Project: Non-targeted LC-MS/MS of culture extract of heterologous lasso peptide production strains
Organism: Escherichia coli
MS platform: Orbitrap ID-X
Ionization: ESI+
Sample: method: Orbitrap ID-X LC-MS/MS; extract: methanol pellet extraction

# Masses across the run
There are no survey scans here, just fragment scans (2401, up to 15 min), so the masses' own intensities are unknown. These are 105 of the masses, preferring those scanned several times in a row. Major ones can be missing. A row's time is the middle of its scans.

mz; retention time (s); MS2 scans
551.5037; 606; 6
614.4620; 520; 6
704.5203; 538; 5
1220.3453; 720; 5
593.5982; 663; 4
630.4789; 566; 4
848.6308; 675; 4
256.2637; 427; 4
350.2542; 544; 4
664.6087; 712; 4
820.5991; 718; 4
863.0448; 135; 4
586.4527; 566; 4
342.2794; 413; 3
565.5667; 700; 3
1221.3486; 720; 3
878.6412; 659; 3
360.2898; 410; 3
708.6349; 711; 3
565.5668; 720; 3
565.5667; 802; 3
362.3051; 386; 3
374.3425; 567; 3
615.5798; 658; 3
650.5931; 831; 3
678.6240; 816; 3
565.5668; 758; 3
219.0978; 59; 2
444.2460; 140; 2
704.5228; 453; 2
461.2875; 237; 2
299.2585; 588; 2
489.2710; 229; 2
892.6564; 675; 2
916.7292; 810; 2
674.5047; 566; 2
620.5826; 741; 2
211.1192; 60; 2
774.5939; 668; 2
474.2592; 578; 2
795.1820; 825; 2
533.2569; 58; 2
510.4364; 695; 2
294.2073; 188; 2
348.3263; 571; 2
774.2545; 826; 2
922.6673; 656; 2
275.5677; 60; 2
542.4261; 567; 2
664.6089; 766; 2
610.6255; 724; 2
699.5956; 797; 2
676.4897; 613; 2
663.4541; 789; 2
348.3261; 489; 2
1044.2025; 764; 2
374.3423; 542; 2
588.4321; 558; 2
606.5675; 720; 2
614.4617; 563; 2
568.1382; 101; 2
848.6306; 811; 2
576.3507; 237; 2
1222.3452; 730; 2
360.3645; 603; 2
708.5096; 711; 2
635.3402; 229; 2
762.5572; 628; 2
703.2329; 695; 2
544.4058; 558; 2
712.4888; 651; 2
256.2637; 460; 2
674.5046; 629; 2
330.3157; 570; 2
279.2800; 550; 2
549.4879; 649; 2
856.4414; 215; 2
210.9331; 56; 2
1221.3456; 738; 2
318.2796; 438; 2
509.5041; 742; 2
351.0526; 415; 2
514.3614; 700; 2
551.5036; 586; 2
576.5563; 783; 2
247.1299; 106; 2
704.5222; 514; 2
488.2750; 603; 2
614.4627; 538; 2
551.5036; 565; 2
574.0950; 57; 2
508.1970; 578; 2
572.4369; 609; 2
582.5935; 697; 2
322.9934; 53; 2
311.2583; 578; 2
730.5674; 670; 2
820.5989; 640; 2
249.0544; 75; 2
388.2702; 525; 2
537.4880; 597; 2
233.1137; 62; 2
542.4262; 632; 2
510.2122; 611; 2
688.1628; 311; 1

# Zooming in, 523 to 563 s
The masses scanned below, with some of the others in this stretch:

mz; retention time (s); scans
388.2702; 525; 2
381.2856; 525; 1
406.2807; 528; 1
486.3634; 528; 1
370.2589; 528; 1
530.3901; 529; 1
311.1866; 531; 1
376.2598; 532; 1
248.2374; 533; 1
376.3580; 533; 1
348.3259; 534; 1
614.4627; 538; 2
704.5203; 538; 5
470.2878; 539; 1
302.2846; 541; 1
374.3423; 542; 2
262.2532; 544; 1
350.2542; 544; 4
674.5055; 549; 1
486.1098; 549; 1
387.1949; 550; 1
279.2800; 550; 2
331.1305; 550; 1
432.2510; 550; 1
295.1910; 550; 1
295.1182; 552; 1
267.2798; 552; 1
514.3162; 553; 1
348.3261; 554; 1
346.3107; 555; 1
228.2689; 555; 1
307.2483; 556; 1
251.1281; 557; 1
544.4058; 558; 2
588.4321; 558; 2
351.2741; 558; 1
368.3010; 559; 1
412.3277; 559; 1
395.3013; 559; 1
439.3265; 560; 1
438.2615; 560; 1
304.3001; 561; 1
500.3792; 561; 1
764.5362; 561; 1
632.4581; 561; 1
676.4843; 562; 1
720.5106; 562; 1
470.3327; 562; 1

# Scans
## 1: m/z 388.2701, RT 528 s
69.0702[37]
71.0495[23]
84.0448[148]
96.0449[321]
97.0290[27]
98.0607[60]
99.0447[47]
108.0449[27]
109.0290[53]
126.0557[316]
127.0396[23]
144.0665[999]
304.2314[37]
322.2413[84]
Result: The ion is C20H38NO6+.

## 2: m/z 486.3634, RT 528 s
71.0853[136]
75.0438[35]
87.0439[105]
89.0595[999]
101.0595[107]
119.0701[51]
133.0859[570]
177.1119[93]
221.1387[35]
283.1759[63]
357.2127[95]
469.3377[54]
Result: Likely formula C23H48O9 ([M+NH4]+, ion C23H52NO9+). Likely class: Glycerolipids.
Fragment ions: 469.3377 C23H49O9+ (NH3 lost); 357.2127 C15H33O9+; 177.1119 C8H17O4+; 119.0701 C5H11O3+; 101.0595 C5H9O2+; 89.0595 C4H9O2+; 87.0439 C4H7O2+; 71.0853 C5H11+
Candidates for C23H48O9 [M+NH4]+, with the chance of each: CCCCC(CC)COCC(O)COCCOCCOCCOCCOCCOCCO (in silico), p=0.16; CCCCCCCCOCC(O)COCCOCCOCCOCCOCCOCCO (in silico), p=0.04; none of these, p=0.80

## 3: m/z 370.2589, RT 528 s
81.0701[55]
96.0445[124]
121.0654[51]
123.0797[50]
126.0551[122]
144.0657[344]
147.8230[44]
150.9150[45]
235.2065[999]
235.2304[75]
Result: The ion is C20H36NO5+.

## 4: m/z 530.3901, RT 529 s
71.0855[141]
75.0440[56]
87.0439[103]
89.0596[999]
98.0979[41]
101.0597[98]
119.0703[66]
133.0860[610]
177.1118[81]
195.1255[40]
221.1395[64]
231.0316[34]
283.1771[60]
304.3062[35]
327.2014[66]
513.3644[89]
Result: Likely formula C25H52O10 ([M+NH4]+, ion C25H56NO10+).
Fragment ions: 513.3644 C25H53O10+ (NH3 lost); 327.2014 C14H31O8+; 177.1118 C8H17O4+; 119.0703 C5H11O3+; 101.0597 C5H9O2+; 89.0596 C4H9O2+; 87.0439 C4H7O2+; 75.0440 C3H7O2+; 71.0855 C5H11+
Candidates for C25H52O10 [M+NH4]+, with the chance of each: CCCCCCCCOCC(O)COCCOCCOCCOCCOCCOCCOCCO (in silico), p=0.06; CCCCC(CC)COCC(O)COCCOCCOCCOCCOCCOCCOCCO (in silico), p=0.04; none of these, p=0.90

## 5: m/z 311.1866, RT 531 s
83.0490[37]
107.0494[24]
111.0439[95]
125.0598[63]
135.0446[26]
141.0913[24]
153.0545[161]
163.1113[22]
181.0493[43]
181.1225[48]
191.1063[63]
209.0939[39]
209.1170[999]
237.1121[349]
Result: Likely formula C17H26O5 ([M+H]+, ion C17H27O5+).
Fragment ions: 237.1121 C13H17O4+ (C4H10O lost); 209.1170 C12H17O3+; 191.1063 C12H15O2+; 181.1225 C11H17O2+; 181.0493 C9H9O4+; 153.0545 C8H9O3+; 125.0598 C7H9O2+; 111.0439 C6H7O2+

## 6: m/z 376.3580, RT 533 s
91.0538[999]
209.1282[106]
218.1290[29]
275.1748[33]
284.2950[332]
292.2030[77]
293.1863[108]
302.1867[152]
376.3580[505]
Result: The ion is C25H46NO+.
Fragment ions: 376.3580 C25H46NO+ (precursor); 284.2950 C18H38NO+ (C7H8 lost); 91.0538 C7H7+
Candidates for C25H46NO [M]+, with the chance of each: benzyl-(2-hydroxyhexadecyl)-dimethylazanium, CCCCCCCCCCCCCCC(O)C[N+](C)(C)Cc1ccccc1, p=0.12; C[N+](C)(CCCCCCCCCCCCCCCCO)Cc1ccccc1 (in silico), p=0.09; none of these, p=0.79

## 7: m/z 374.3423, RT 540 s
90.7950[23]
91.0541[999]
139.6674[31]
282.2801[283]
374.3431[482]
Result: Likely formula C25H44NO ([M]+, ion C25H44NO+).
Fragment ions: 374.3431 C25H44NO+ (precursor); 91.0541 C7H7+
Candidates for C25H44NO [M]+, with the chance of each: benzyl-hexadecanoyl-dimethylazanium, CCCCCCCCCCCCCCCC(=O)[N+](C)(C)Cc1ccccc1, p=0.49; CC(=O)CCCCCCCCCCCCCC[N+](C)(C)Cc1ccccc1 (in silico), p=0.04; none of these, p=0.47

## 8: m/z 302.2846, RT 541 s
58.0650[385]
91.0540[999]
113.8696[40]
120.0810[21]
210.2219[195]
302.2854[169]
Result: The ion is C21H36N+.
Fragment ions: 302.2854 C21H36N+ (precursor); 210.2219 C14H28N+ (C7H8 lost); 91.0540 C7H7+; 58.0650 C3H8N+

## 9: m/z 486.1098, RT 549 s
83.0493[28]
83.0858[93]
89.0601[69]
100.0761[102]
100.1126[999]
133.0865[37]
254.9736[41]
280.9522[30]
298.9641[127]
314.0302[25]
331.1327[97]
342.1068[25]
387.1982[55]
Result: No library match. No formula scored well. Fragments with one fitting formula: 89.0601 C4H9O2+, 83.0858 C6H11+.

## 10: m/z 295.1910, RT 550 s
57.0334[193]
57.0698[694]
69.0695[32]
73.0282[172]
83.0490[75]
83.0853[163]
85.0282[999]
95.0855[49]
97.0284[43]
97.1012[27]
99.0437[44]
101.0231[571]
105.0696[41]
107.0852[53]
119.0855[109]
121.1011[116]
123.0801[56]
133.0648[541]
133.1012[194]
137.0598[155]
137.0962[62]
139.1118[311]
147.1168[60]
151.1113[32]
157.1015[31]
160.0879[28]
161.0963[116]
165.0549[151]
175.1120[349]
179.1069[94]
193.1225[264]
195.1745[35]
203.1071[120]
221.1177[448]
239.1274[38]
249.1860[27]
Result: The ion is C17H27O4+.
Fragment ions: 221.1177 C13H17O3+ (C4H10O lost); 193.1225 C12H17O2+; 179.1069 C11H15O2+; 175.1120 C12H15O+; 165.0549 C9H9O3+; 161.0963 C11H13O+; 147.1168 C11H15+; 139.1118 C9H15O+; 137.0962 C9H13O+; 137.0598 C8H9O2+; 133.0648 C9H9O+; 123.0801 C8H11O+; 121.1011 C9H13+; 119.0855 C9H11+; 107.0852 C8H11+; 105.0696 C8H9+; 101.0231 C4H5O3+; 99.0437 C5H7O2+; 97.0284 C5H5O2+; 95.0855 C7H11+; 85.0282 C4H5O2+; 83.0853 C6H11+; 83.0490 C5H7O+; 73.0282 C3H5O2+; 57.0698 C4H9+; 57.0334 C3H5O+

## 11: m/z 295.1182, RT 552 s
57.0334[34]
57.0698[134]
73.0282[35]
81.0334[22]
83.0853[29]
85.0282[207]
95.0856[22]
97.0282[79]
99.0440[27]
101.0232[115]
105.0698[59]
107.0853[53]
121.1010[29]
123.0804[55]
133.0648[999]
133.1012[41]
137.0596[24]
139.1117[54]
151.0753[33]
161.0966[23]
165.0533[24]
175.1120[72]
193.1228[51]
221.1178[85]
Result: The ion is C15H19O6+. Possibly formed in the source.
Fragment ions: 221.1178 C13H17O3+ (C2H2O3 lost); 193.1228 C12H17O2+; 175.1120 C12H15O+; 139.1117 C9H15O+; 133.0648 C9H9O+; 123.0804 C8H11O+; 107.0853 C8H11+; 105.0698 C8H9+; 101.0232 C4H5O3+; 97.0282 C5H5O2+; 85.0282 C4H5O2+; 57.0698 C4H9+

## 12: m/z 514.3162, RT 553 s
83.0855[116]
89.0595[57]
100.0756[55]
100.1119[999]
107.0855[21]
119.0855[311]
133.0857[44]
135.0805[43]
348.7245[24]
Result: Tentative composition C30H44NO6+.
Fragment ions: 135.0805 C9H11O+; 119.0855 C9H11+; 100.1119 C6H14N+; 100.0756 C5H10NO+; 83.0855 C6H11+

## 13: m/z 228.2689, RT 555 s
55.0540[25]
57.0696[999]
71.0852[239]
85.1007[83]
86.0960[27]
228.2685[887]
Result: The ion is C15H34N+. Likely class: Organonitrogen compounds.
Fragment ions: 228.2685 C15H34N+ (precursor); 85.1007 C6H13+; 71.0852 C5H11+; 57.0696 C4H9+

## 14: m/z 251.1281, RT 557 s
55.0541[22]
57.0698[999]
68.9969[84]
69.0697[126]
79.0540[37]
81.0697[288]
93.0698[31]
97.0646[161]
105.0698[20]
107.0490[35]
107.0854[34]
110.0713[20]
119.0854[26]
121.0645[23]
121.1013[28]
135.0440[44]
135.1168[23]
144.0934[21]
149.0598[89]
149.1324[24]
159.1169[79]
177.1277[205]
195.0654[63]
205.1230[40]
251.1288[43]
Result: Likely formula C14H18O4 ([M+H]+, ion C14H19O4+).
Fragment ions: 251.1288 C14H19O4+ (precursor); 205.1230 C13H17O2+ (CH2O2 lost); 195.0654 C10H11O4+ (C4H8 lost); 177.1277 C12H17O+ (C2H2O3 lost); 159.1169 C12H15+ (C2H4O4 lost); 149.0598 C9H9O2+; 135.0440 C8H7O2+; 97.0646 C6H9O+; 81.0697 C6H9+; 69.0697 C5H9+; 68.9969 C3HO2+; 57.0698 C4H9+
Candidates for C14H18O4 [M+H]+, with the chance of each: 3,6-ditert-butylfuro[3,2-b]furan-2,5-dione, CC(C)(C)C1=C2OC(=O)C(C(C)(C)C)=C2OC1=O, p=0.10; 1,4-ditert-butylfuro[3,4-c]furan-3,6-dione, CC(C)(C)C1=C2C(=O)OC(C(C)(C)C)=C2C(=O)O1, p=0.07; C=CC1(C)COC(=O)C12OC(C(C)CC)=CC2=O, p=0.06; none of these, p=0.77

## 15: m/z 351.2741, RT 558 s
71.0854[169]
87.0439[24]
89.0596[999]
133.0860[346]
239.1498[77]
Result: Likely formula C18H38O6 ([M+H]+, ion C18H39O6+). Likely class: Organooxygen compounds.
Fragment ions: 89.0596 C4H9O2+; 71.0854 C5H11+
Candidates for C18H38O6 [M+H]+, with the chance of each: 3,6,9,12,15-Pentaoxatricosan-1-ol, CCCCCCCCOCCOCCOCCOCCOCCO, p=0.50; CCCCCC(CC)OCCOCCOCCOCCOCCO, p=0.04; none of these, p=0.46

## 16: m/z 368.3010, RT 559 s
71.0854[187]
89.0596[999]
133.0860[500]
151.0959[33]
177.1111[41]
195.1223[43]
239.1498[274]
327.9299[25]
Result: Elutes with scan 15, and together they fit one molecule, C18H38O6, as [M+H]+ there and [M+NH4]+ here. Likely 3,6,9,12,15-Pentaoxatricosan-1-ol, CCCCCCCCOCCOCCOCCOCCOCCO (C18H38O6, [M+NH4]+). Likely class: Organooxygen compounds.
Fragment ions: 195.1223 C8H19O5+ (*OCCOCCOCCOCCO); 177.1111 C8H17O4+ (*CCOCCOCCOCCO); 89.0596 C4H9O2+ (*CCOCCO); 71.0854 C5H11+ (*CCCCC)
Candidates for C18H38O6 [M+NH4]+, with the chance of each: 3,6,9,12,15-Pentaoxatricosan-1-ol, CCCCCCCCOCCOCCOCCOCCOCCO, p=0.71; none of these, p=0.29

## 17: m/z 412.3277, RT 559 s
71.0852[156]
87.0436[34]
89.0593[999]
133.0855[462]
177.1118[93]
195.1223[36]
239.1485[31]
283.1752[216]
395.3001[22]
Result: Likely formula C20H42O7 ([M+NH4]+, ion C20H46NO7+). Likely class: Organooxygen compounds.
Fragment ions: 283.1752 C12H27O7+; 177.1118 C8H17O4+; 89.0593 C4H9O2+; 71.0852 C5H11+
Candidates for C20H42O7 [M+NH4]+, with the chance of each: CCCCCCCCOCCOCCOCCOCCOCCOCCO, p=0.47; CCCCC(CC)COCCOCCOCCOCCOCCOCCO, p=0.04; none of these, p=0.49

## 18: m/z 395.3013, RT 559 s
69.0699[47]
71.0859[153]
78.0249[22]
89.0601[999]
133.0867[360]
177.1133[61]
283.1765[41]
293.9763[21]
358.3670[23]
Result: Appears at about the same time as scan 17, and the two masses fit one molecule, C20H42O7, as [M+NH4]+ there and [M+H]+ here. Tentatively CCCCCCCCOCCOCCOCCOCCOCCOCCO (C20H42O7, [M+H]+). Likely class: Organooxygen compounds. This scan alone may not settle the call.
Fragment ions: 89.0601 C4H9O2+; 71.0859 C5H11+; 69.0699 C5H9+
Candidates for C20H42O7 [M+H]+, with the chance of each: CCCCCCCCOCCOCCOCCOCCOCCOCCO, p=0.66; none of these, p=0.34

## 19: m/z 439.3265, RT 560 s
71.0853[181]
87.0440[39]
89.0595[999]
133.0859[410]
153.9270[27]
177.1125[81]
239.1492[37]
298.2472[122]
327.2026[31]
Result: The ion is C22H47O8+.
Fragment ions: 177.1125 C8H17O4+; 89.0595 C4H9O2+; 71.0853 C5H11+
Candidates for C22H46O8 [M+H]+, with the chance of each: CCCCCCCCOCCOCCOCCOCCOCCOCCOCCO, p=0.13; none of these, p=0.87

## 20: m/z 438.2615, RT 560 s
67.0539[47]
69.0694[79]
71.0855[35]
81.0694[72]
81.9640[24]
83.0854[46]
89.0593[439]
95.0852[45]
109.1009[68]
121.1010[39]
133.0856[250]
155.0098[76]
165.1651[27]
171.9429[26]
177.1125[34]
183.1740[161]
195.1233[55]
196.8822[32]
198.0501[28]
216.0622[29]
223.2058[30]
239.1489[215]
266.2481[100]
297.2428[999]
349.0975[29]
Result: Fragments are those of a lysophosphatidylethanolamine. Mass fits LPE 15:1, C20H40NO7P, as [M+H]+.
Fragment ions: 297.2428 C18H33O3+; 266.2481 C17H32NO+; 183.1740 C12H23O+; 155.0098 C3H8O5P+; 109.1009 C8H13+; 95.0852 C7H11+; 89.0593 C4H9O2+; 83.0854 C6H11+; 81.0694 C6H9+; 69.0694 C5H9+; 67.0539 C5H7+

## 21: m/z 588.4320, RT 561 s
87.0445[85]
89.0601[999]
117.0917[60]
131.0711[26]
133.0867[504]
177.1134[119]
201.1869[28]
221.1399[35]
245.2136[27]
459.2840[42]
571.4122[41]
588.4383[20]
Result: Likely formula C28H58O11 ([M+NH4]+, ion C28H62NO11+). Likely class: Organooxygen compounds.
Fragment ions: 117.0917 C6H13O2+; 89.0601 C4H9O2+; 87.0445 C4H7O2+
Candidates for C28H58O11 [M+NH4]+, with the chance of each: CCCCCCCCOCCOCCOCCOCCOCCOCCOCCOCCOCCOCCO, p=0.35; CCCCC(CC)COCCOCCOCCOCCOCCOCCOCCOCCOCCOCCO, p=0.07; none of these, p=0.58

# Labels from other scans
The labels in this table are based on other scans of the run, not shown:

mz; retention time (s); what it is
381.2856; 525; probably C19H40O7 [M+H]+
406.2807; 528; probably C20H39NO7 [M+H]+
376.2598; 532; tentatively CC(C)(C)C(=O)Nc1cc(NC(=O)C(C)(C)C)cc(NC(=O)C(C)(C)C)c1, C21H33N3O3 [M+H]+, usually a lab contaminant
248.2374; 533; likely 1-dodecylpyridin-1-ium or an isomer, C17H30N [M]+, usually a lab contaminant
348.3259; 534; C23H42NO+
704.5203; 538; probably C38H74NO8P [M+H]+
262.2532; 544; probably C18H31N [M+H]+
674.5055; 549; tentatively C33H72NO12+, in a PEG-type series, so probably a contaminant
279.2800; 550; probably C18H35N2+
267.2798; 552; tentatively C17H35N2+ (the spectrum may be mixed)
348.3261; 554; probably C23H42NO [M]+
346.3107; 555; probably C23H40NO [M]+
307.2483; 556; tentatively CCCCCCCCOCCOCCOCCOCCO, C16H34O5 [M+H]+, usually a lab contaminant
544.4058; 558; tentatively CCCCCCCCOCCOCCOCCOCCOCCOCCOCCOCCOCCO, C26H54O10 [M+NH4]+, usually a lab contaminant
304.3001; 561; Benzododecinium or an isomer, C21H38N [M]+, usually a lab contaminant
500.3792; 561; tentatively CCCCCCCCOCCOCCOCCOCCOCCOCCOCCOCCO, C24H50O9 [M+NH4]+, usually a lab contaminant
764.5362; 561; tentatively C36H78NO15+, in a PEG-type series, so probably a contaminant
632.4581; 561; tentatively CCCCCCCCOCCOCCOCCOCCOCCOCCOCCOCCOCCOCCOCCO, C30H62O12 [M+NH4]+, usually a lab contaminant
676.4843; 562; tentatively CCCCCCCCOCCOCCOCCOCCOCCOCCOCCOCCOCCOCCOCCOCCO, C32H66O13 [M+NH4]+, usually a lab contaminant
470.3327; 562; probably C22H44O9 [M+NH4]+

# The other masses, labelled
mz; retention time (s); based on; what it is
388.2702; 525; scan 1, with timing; probably [M+H-H2O]+ of the molecule that gives 406.2807 (C20H39NO7)
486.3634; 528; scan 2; probably C23H48O9 [M+NH4]+
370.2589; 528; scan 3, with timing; probably [M+H-2H2O]+ of the molecule that gives 406.2807 (C20H39NO7)
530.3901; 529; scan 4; probably C25H52O10 [M+NH4]+
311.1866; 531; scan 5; probably C17H26O5 [M+H]+
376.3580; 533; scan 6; C25H46NO+
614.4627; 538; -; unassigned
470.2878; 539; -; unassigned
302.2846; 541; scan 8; C21H36N+
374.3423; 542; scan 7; probably C25H44NO [M]+
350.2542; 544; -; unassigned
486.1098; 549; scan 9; unassigned
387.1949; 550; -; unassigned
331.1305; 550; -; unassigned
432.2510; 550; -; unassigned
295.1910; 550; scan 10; C17H27O4+
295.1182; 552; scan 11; C15H19O6+
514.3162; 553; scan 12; tentatively C30H44NO6+
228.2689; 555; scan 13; C15H34N+
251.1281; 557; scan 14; probably C14H18O4 [M+H]+
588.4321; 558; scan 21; probably C28H58O11 [M+NH4]+, in a PEG-type series, so probably a contaminant
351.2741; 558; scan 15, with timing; probably [M+H]+ of the molecule that gives 368.3010 (likely 3,6,9,12,15-Pentaoxatricosan-1-ol), usually a lab contaminant
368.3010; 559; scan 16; likely 3,6,9,12,15-Pentaoxatricosan-1-ol, C18H38O6 [M+NH4]+, usually a lab contaminant
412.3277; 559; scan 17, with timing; probably [M+NH4]+ of the molecule that gives 395.3013 (tentatively CCCCCCCCOCCOCCOCCOCCOCCOCCO), usually a lab contaminant
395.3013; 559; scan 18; tentatively CCCCCCCCOCCOCCOCCOCCOCCOCCO, C20H42O7 [M+H]+, usually a lab contaminant
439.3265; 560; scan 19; C22H47O8+
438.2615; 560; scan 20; LPE 15:1, C20H40NO7P [M+H]+
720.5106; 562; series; likely a PEG-type polymer or detergent, one of a series 44.026 Da apart in neutral mass

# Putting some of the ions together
- At 528 s, 3 masses probably come from one molecule, C20H39NO7: 406.2807 [M+H]+, 388.2702 [M+H-H2O]+ and 370.2589 [M+H-2H2O]+.
- At 559 s, 2 masses probably come from one molecule, likely 3,6,9,12,15-Pentaoxatricosan-1-ol (C18H38O6), usually a lab contaminant: 368.3010 [M+NH4]+ and 351.2741 [M+H]+.
- At 559 s, 2 masses probably come from one molecule, tentatively CCCCCCCCOCCOCCOCCOCCOCCOCCO (C20H42O7), usually a lab contaminant: 395.3013 [M+H]+ and 412.3277 [M+NH4]+.